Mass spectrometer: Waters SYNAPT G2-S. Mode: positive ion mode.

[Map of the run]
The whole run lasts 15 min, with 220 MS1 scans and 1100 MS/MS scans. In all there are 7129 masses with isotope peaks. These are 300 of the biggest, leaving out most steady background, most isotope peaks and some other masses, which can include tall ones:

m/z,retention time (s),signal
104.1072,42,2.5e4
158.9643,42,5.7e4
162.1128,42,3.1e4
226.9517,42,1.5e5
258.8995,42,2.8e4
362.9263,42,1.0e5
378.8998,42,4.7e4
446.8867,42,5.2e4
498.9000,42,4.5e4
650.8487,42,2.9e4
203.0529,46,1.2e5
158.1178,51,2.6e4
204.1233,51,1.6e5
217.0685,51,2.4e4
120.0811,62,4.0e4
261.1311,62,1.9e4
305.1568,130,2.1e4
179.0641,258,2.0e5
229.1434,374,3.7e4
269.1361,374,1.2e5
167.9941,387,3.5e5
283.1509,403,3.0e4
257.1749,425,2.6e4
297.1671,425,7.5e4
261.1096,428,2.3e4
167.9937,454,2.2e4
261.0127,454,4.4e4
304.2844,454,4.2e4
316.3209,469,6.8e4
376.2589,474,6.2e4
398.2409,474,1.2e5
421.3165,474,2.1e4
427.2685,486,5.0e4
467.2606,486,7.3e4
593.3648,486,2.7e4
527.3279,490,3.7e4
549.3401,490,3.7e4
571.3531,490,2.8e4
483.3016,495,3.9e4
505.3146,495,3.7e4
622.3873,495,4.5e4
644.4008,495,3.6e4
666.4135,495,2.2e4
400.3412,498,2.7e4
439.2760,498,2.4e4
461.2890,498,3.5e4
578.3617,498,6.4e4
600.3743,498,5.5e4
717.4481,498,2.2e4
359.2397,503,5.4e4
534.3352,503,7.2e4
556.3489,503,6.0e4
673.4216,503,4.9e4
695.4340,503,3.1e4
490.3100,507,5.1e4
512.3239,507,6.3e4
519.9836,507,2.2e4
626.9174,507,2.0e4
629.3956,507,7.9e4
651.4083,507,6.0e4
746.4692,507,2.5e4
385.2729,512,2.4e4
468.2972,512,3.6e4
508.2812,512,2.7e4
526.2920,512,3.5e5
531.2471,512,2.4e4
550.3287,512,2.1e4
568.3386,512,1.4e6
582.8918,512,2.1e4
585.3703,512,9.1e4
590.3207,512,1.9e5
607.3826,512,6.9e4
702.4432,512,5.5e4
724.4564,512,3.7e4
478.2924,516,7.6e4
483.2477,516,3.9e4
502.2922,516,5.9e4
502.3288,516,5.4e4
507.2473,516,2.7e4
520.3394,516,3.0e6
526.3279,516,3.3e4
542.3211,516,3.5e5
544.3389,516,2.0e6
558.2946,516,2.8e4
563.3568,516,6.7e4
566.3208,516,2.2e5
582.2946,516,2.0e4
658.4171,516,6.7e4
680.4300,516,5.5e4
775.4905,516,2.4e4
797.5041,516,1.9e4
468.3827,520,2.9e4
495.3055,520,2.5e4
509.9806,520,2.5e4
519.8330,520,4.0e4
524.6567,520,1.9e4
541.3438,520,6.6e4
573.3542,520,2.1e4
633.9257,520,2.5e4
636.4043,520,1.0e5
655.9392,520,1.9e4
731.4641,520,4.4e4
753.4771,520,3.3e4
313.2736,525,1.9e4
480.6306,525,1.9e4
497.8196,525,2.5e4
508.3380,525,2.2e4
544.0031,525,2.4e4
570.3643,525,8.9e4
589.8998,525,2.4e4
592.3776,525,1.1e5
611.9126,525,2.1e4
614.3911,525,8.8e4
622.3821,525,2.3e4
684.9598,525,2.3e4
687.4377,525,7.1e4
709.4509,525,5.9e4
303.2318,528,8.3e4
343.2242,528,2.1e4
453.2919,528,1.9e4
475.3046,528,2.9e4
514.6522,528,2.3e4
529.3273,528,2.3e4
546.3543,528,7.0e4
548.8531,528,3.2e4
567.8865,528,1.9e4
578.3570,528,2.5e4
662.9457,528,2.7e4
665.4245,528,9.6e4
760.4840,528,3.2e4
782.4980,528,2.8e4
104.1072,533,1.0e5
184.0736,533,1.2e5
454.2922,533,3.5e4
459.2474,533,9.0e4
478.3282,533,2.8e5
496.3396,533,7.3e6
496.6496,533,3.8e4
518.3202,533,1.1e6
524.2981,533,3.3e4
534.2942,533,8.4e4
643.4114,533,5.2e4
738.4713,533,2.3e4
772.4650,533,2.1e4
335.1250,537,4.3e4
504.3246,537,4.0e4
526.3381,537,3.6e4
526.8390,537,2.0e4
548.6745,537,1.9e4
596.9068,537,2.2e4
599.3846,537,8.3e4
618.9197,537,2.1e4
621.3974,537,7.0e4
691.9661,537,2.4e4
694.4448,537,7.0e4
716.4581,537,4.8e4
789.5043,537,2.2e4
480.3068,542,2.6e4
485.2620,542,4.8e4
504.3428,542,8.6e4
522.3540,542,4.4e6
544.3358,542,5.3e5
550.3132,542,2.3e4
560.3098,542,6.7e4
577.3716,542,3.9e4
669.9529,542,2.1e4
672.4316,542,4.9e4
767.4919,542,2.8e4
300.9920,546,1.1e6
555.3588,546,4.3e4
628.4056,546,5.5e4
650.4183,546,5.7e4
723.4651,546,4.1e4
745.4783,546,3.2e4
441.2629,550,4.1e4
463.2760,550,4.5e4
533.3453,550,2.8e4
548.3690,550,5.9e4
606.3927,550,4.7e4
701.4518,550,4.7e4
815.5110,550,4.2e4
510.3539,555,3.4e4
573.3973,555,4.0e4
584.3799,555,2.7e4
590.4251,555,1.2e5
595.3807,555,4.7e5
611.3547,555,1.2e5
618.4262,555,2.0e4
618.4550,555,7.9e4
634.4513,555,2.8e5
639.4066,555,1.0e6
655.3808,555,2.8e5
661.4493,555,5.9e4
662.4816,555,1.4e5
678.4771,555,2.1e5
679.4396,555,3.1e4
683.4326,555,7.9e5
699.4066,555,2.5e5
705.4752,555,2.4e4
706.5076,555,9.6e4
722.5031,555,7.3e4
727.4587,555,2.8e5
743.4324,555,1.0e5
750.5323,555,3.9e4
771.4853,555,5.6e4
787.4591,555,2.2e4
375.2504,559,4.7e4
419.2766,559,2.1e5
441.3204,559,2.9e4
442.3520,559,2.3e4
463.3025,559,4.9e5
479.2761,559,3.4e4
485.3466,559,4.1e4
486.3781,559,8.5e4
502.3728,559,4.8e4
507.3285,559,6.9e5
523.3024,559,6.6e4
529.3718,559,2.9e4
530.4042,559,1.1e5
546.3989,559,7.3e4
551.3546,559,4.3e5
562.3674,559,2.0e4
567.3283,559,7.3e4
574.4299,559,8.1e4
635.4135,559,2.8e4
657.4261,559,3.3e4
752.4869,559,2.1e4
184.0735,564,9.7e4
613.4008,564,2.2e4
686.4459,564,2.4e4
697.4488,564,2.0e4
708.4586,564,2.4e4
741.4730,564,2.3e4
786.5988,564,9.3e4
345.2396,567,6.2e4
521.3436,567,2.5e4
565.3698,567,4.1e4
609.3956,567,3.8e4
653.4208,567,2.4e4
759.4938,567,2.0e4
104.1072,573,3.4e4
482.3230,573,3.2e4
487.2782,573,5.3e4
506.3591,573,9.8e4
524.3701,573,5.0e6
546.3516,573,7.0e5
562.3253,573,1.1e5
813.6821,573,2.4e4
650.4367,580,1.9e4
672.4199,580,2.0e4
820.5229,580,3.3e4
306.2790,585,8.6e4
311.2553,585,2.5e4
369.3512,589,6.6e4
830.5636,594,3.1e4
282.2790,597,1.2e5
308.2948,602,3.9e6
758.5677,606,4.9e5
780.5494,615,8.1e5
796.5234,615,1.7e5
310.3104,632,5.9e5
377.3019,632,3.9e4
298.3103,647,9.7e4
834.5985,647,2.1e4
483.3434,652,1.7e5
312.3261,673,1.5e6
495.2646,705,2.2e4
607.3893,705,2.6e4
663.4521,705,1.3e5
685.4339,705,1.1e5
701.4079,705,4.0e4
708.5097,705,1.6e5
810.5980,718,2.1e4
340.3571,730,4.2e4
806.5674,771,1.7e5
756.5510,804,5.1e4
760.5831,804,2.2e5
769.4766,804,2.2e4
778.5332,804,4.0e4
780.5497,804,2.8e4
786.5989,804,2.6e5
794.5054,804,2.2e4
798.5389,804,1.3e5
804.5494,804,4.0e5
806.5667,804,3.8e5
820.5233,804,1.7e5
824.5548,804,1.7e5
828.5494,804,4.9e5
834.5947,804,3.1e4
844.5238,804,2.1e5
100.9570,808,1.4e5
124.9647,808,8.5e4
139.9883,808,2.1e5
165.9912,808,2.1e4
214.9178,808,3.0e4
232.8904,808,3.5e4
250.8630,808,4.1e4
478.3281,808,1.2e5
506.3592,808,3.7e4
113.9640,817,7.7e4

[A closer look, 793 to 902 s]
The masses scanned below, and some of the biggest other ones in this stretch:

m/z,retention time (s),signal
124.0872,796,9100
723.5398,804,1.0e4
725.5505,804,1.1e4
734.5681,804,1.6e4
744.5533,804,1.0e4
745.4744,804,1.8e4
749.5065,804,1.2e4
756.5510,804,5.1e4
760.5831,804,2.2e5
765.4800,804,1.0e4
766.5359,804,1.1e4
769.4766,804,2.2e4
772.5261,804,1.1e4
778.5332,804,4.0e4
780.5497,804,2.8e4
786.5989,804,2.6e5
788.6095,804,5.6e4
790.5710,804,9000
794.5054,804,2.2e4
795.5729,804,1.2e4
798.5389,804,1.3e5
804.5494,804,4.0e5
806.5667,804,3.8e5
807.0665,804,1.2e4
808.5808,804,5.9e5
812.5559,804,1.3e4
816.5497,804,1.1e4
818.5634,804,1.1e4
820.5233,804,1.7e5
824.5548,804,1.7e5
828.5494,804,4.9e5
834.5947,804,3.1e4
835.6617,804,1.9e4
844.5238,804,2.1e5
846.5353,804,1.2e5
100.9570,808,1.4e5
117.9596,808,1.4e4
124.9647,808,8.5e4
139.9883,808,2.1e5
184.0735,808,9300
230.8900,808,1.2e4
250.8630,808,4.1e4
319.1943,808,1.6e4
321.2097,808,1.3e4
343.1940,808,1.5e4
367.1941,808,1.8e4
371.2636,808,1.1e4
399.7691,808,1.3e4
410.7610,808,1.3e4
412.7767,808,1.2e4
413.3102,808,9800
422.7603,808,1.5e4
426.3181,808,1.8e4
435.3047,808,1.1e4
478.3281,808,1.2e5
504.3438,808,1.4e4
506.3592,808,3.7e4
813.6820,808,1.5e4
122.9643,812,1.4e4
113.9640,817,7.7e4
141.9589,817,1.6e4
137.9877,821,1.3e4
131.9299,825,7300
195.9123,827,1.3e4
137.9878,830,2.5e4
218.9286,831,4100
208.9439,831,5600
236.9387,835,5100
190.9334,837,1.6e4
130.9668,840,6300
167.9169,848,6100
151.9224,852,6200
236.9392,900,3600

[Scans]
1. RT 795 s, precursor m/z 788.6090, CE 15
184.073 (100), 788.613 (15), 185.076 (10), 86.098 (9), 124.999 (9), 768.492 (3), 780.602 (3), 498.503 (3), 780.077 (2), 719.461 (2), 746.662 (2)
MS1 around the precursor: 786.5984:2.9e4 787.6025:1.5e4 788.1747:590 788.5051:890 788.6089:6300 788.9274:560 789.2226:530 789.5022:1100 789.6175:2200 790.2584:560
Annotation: Likely formula C44H86NO8P ([M+H]+, ion C44H87NO8P+). Confidence 0.91. Class: Glycerophospholipids. A better scan would help confirm this. The spectrum may be mixed.
Assigned peaks:
- 788.613 C44H87NO8P+ precursor
- 184.073 C5H15NO4P+
- 124.999 C2H6O4P+
- 86.098 C5H12N+

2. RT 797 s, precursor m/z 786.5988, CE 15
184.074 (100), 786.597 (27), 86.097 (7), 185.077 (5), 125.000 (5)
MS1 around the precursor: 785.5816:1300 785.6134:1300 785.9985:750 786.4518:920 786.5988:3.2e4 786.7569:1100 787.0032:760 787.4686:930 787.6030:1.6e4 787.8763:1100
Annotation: Fragments are those of a phosphatidylcholine. Mass fits PC 36:2, C44H84NO8P, as [M+H]+. Only the total of carbons and double bonds is known.
Assigned peaks:
- 786.597 C44H85NO8P+ precursor
- 184.074 C5H15NO4P+
- 125.000 C2H6O4P+
- 86.097 C5H12N+

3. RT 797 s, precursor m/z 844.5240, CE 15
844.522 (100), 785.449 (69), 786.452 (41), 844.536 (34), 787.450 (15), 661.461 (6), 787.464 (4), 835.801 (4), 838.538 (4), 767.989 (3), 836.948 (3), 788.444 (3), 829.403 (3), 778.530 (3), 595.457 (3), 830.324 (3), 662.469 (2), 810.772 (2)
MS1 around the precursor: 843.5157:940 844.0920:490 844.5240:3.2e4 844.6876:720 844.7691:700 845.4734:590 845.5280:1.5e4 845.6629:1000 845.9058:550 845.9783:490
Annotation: Likely the lipid PC 38:6 (C46H80NO8P, [M+K]+). This ion alone may not settle the call. Confidence 0.88.
Assigned peaks:
- 844.536 C46H80KNO8P+ precursor
- 844.522 C46H80KNO8P+ precursor
- 787.464 C43H73KO8P+
- 786.452 C42H70KNO8P+
- 785.449 C43H71KO8P+

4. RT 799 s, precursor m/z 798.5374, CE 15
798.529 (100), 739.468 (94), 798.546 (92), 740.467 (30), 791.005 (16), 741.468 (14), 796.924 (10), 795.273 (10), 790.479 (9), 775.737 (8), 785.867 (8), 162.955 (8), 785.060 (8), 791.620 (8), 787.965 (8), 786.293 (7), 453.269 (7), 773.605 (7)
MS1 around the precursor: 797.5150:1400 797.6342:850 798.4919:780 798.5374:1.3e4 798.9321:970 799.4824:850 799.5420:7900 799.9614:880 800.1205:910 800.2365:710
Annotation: A weak lead: PC 34:1, C42H82NO8P, [M+K]+. This ion alone may not settle the call. Confidence 0.64. The spectrum may be mixed.
Assigned peaks:
- 798.546 C42H82KNO8P+ precursor
- 740.467 C38H72KNO8P+
- 739.468 C39H73KO8P+
- 162.955 C2H5KO4P+

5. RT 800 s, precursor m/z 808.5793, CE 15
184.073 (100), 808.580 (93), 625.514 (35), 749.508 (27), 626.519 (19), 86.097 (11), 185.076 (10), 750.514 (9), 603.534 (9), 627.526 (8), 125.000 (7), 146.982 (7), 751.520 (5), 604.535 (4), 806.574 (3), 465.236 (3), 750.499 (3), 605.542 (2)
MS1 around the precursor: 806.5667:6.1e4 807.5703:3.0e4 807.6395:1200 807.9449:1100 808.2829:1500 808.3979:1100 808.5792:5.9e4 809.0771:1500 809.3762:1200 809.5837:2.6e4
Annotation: Comes out with scan 2, and together they fit one molecule, C44H84NO8P, as [M+H]+ there and [M+Na]+ here. Without that clue: Tentative composition C46H81NO8P+. What was isolated is the M+2 isotope of that ion. Confidence 0.52.

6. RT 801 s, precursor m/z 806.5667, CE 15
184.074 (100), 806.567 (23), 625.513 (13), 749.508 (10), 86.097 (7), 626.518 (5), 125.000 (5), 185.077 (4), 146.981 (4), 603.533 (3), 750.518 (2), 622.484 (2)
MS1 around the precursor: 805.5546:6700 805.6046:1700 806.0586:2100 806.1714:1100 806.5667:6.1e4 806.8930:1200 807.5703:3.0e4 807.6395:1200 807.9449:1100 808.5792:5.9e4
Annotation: Elutes with scan 3, and the two masses fit one molecule, C46H80NO8P, as [M+K]+ there and [M+H]+ here. The ion is then C46H81NO8P+.
Assigned peaks:
- 806.567 C46H81NO8P+ precursor
- 749.508 C43H74O8P+
- 184.074 C5H15NO4P+
- 125.000 C2H6O4P+
- 86.097 C5H12N+

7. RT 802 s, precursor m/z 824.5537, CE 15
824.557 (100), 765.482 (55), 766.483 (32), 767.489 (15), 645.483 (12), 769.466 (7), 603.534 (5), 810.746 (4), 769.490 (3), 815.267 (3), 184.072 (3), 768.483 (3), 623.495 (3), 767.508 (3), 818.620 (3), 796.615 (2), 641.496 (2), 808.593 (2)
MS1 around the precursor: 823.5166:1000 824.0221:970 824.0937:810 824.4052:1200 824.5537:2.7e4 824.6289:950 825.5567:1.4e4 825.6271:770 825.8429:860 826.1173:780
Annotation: Comes out with scan 2, and together they fit one molecule, C44H84NO8P, as [M+H]+ there and [M+K]+ here. Likely the lipid PC 36:2 (C44H84NO8P, [M+K]+). This ion alone may not settle the call. Confidence 0.73.
Assigned peaks:
- 824.557 C44H84KNO8P+ precursor
- 766.483 C40H74KNO8P+
- 765.482 C41H75KO8P+
- 603.534 C39H71O4+

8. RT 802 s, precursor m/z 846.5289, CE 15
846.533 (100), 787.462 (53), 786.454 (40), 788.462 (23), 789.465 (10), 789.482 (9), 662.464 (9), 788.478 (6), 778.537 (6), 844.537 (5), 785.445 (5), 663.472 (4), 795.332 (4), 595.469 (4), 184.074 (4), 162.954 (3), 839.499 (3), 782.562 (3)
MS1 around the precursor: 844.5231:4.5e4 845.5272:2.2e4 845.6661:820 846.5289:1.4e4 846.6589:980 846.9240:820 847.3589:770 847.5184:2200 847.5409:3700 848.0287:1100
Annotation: Neutral losses: C3H9N to 787.462. The spectrum may be mixed.

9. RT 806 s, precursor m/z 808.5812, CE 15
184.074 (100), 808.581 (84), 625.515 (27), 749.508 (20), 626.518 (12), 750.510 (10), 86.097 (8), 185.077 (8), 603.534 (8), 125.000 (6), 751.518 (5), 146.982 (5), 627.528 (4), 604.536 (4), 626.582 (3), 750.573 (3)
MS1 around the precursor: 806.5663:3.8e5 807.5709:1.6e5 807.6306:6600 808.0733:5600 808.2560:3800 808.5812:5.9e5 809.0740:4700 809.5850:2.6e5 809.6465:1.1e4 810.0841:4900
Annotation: Appears at about the same time as scan 2, and the two masses fit one molecule, C44H84NO8P, as [M+H]+ there and [M+Na]+ here. Without that clue: A weak lead: PC 38:5, C46H82NO8P, [M+H]+. This ion alone may not settle the call. Confidence 0.68.
Assigned peaks:
- 808.581 C46H83NO8P+ precursor
- 749.508 C43H74O8P+
- 603.534 C39H71O4+
- 184.074 C5H15NO4P+
- 125.000 C2H6O4P+
- 86.097 C5H12N+

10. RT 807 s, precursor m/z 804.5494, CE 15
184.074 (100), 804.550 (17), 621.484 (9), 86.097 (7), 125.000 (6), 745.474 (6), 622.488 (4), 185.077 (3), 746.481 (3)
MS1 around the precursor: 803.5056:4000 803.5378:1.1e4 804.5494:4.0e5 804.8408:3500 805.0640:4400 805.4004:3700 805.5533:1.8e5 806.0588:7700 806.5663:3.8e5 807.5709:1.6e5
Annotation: Appears at about the same time as scan 4, and together they fit one molecule, C42H82NO8P, as [M+K]+ there and [M+2Na-H]+ here. From this scan alone: Lipid PC 38:7 (C46H78NO8P, [M+H]+); chains and positions are not fixed. Confidence 0.94.
Assigned peaks:
- 804.550 C46H79NO8P+ precursor
- 184.074 C5H15NO4P+
- 125.000 C2H6O4P+
- 86.097 C5H12N+

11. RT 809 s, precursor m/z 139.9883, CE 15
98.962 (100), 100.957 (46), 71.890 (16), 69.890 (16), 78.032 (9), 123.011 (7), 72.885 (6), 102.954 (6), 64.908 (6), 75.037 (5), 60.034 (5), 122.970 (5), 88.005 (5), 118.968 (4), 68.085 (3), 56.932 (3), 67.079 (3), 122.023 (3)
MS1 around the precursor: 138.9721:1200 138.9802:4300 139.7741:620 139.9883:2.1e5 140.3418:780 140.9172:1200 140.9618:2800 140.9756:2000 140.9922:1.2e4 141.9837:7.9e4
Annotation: Likely inorganic or metal-containing ion. A better scan would help confirm this. Confidence 0.78.

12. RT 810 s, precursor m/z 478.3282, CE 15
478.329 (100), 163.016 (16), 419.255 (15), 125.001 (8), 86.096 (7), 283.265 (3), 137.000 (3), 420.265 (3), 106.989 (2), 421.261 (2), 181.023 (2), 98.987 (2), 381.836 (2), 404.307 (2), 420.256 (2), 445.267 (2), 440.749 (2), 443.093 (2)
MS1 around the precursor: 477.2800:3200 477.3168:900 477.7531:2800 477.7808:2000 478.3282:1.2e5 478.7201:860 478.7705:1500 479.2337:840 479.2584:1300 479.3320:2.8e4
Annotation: A weak lead: LPC 16:0, C24H50NO7P, [M+H-H2O]+. Confidence 0.70.
Assigned peaks:
- 478.329 C24H49NO6P+ precursor
- 419.255 C21H40O6P+
- 283.265 C18H35O2+
- 163.016 C5H8O4P+
- 137.000 C3H6O4P+
- 125.001 C2H6O4P+
- 106.989 C2H4O3P+
- 86.096 C5H12N+

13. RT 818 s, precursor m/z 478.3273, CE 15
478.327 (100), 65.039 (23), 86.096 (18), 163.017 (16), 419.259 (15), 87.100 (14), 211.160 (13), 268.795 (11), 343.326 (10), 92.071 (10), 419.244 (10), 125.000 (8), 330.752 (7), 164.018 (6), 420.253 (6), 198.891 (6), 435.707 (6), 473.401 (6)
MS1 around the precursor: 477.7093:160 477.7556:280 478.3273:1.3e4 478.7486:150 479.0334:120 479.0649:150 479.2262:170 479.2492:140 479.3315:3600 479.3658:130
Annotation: Tentative composition C24H49NO6P+.

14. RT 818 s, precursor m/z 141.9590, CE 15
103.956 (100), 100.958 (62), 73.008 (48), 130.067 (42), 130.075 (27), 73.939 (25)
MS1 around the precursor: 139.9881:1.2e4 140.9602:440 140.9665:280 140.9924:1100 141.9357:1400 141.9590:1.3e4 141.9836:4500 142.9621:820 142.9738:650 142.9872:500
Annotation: Likely inorganic or metal-containing ion. A better scan would help confirm this. Confidence 0.78.

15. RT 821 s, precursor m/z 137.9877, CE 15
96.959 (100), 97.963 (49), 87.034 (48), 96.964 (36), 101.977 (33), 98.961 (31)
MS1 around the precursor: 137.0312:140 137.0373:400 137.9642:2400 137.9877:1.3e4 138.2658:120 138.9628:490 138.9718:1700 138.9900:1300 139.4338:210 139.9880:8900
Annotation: Likely inorganic or metal-containing ion. A better scan would help confirm this. Confidence 0.77.

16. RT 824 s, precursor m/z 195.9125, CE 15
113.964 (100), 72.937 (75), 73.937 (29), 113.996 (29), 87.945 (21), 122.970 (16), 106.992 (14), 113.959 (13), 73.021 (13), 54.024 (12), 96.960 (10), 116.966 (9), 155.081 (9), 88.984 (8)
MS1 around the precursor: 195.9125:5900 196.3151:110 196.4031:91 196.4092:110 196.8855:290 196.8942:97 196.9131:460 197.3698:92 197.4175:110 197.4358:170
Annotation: Likely inorganic or metal-containing ion. A better scan would help confirm this. Confidence 0.78.

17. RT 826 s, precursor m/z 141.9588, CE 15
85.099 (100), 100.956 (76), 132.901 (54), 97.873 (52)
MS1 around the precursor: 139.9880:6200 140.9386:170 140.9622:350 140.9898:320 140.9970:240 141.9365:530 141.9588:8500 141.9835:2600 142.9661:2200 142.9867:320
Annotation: Likely inorganic or metal-containing ion. A better scan would help confirm this. Confidence 0.76.

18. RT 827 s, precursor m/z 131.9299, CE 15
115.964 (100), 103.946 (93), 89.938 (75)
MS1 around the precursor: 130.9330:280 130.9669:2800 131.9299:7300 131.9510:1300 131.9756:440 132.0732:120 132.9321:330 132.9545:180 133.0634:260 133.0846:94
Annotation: Likely inorganic or metal-containing ion. A better scan would help confirm this. Confidence 0.77.

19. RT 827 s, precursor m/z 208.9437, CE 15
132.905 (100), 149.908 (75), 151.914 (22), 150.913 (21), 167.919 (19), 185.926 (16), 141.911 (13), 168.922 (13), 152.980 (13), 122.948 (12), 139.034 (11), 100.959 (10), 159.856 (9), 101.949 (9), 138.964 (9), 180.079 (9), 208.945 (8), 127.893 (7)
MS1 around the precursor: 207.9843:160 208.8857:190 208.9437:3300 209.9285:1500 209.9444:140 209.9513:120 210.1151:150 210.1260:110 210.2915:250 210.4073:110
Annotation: Likely inorganic or metal-containing ion. Confidence 0.80.

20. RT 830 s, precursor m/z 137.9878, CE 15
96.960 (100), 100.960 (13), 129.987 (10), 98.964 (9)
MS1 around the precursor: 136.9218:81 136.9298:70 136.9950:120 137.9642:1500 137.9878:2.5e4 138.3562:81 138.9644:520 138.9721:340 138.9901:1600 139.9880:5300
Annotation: Likely inorganic or metal-containing ion. A better scan would help confirm this. Confidence 0.78.

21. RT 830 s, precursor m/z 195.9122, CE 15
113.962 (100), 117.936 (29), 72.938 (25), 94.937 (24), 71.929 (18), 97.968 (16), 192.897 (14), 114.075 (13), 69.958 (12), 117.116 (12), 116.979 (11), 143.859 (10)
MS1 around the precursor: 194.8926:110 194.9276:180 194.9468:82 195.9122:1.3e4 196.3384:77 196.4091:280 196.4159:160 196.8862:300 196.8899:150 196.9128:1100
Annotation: Likely inorganic or metal-containing ion. A better scan would help confirm this. Confidence 0.78.

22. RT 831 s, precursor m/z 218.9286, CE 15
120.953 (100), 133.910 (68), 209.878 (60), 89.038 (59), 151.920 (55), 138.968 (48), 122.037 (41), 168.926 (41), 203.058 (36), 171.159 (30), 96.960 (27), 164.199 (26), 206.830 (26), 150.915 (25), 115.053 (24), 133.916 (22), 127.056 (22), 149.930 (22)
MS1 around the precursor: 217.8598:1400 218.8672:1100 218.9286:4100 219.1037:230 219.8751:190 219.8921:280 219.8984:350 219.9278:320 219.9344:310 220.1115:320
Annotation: Neutral losses: H3PO4 to 120.953.

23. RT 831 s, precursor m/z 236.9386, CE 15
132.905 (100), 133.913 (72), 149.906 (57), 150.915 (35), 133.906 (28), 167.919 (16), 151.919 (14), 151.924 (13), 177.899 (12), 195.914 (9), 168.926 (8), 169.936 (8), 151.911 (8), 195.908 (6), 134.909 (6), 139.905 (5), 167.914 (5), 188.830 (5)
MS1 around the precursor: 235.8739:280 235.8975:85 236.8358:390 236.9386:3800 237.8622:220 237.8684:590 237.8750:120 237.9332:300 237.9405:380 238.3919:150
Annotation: Likely inorganic or metal-containing ion. Confidence 0.80.

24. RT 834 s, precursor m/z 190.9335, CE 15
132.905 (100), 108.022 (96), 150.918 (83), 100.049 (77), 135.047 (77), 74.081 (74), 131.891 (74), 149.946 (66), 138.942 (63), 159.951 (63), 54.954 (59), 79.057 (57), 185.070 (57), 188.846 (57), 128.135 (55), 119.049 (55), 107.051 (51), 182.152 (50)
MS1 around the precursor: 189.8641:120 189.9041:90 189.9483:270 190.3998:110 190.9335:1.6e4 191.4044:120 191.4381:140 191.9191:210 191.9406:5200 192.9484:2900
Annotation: Likely inorganic or metal-containing ion. A better scan would help confirm this. Confidence 0.77.

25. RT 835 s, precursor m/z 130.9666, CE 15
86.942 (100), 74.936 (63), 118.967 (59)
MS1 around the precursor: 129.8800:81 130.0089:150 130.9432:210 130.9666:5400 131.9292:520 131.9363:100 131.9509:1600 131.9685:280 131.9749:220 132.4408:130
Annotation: Likely inorganic or metal-containing ion. A better scan would help confirm this. Confidence 0.78.

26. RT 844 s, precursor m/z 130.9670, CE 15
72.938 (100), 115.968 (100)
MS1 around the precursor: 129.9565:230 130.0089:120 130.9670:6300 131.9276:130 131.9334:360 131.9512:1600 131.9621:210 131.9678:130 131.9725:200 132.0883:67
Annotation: Likely inorganic or metal-containing ion. Confidence 0.80.

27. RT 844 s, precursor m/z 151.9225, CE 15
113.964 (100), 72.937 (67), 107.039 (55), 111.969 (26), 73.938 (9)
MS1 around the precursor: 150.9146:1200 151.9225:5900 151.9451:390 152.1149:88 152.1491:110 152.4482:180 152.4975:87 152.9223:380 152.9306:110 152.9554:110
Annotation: Likely inorganic or metal-containing ion. A better scan would help confirm this. Confidence 0.78.

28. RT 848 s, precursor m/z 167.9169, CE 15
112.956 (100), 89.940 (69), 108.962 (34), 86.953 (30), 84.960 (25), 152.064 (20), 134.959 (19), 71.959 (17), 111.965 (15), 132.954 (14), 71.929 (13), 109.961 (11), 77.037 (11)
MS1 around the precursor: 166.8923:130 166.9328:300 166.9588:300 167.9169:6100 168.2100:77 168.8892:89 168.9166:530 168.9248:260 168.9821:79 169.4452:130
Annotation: Likely inorganic or metal-containing ion. A better scan would help confirm this. Confidence 0.78.

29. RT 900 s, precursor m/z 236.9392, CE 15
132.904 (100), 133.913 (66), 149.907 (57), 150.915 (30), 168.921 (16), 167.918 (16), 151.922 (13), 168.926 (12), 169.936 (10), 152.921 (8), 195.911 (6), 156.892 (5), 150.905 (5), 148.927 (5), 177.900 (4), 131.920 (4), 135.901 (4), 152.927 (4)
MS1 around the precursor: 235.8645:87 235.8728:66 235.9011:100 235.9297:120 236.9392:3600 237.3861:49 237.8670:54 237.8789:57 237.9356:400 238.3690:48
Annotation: Likely inorganic or metal-containing ion. Confidence 0.80.

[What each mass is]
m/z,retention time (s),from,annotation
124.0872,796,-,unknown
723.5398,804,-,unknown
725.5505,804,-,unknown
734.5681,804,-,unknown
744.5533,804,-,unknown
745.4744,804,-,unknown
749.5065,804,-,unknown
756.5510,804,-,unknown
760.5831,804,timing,probably [M+H]+ of the molecule that gives 798.5389 (tentatively PC 34:1)
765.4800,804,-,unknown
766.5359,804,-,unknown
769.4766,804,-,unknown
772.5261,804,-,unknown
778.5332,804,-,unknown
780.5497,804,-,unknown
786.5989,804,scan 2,"PC 36:2, C44H84NO8P [M+H]+"
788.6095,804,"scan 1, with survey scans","probably an isotope peak of 786.5989, and not the ion that its scan alone suggests"
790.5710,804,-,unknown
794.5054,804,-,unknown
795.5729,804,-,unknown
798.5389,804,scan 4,"tentatively PC 34:1, C42H82NO8P [M+K]+ (the spectrum may be mixed)"
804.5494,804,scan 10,"PC 38:7, C46H78NO8P [M+H]+"
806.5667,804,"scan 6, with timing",probably [M+H]+ of the molecule that gives 844.5238 (likely PC 38:6)
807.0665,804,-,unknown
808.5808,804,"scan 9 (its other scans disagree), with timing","tentatively PC 38:5, C46H82NO8P [M+H]+, though it may just be [M+Na]+ of the molecule that gives 786.5989 (PC 36:2)"
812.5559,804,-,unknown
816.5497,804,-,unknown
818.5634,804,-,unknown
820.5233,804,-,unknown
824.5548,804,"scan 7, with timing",probably [M+K]+ of the molecule that gives 786.5989 (PC 36:2)
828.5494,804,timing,probably [M+Na]+ of the molecule that gives 844.5238 (likely PC 38:6)
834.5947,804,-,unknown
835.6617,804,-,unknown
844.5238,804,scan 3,"likely PC 38:6, C46H80NO8P [M+K]+"
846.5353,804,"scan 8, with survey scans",probably an isotope peak of 844.5238
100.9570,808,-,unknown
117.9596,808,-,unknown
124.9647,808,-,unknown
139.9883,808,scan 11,probably an inorganic or metal-containing ion
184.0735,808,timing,probably an in-source fragment of the molecule that gives 804.5494 (PC 38:7)
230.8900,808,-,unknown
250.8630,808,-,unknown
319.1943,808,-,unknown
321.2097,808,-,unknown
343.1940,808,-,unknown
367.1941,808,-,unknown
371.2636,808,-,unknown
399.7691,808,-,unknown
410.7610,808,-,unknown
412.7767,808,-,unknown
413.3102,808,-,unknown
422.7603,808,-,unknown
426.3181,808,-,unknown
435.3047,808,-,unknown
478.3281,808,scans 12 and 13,"tentatively LPC 16:0, C24H50NO7P [M+H-H2O]+"
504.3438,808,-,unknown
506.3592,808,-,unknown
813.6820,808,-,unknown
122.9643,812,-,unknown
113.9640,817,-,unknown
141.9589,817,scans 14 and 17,probably an inorganic or metal-containing ion
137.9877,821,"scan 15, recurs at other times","probably an inorganic or metal-containing ion (perhaps background, or a peak's tail)"
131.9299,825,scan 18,probably an inorganic or metal-containing ion
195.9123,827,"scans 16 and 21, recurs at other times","probably an inorganic or metal-containing ion (perhaps background, or a peak's tail)"
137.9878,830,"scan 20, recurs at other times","probably an inorganic or metal-containing ion (perhaps background, or a peak's tail)"
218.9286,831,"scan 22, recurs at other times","unknown (perhaps background, or a peak's tail)"
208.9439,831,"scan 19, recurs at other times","probably an inorganic or metal-containing ion (perhaps background, or a peak's tail)"
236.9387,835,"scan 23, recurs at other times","probably an inorganic or metal-containing ion (perhaps background, or a peak's tail)"
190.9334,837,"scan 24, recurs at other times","probably an inorganic or metal-containing ion (perhaps background, or a peak's tail)"
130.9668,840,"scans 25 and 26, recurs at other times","probably an inorganic or metal-containing ion (perhaps background, or a peak's tail)"
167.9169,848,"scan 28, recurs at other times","probably an inorganic or metal-containing ion (perhaps background, or a peak's tail)"
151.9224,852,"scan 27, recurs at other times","probably an inorganic or metal-containing ion (perhaps background, or a peak's tail)"
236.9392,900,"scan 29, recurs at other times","probably an inorganic or metal-containing ion (perhaps background, or a peak's tail)"

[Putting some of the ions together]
- At 804 s, 2 masses probably come from one molecule, PC 38:7 (C46H78NO8P): 804.5494 [M+H]+ and 184.0735 fragment.
- At 804 s, 2 masses probably come from one molecule, PC 36:2 (C44H84NO8P): 786.5989 [M+H]+ and 824.5548 [M+K]+.
- At 804 s, 3 masses probably come from one molecule, likely PC 38:6 (C46H80NO8P): 844.5238 [M+K]+, 806.5667 [M+H]+ and 828.5494 [M+Na]+.
- At 804 s, 2 masses probably come from one molecule, tentatively PC 34:1 (C42H82NO8P): 798.5389 [M+K]+ and 760.5831 [M+H]+.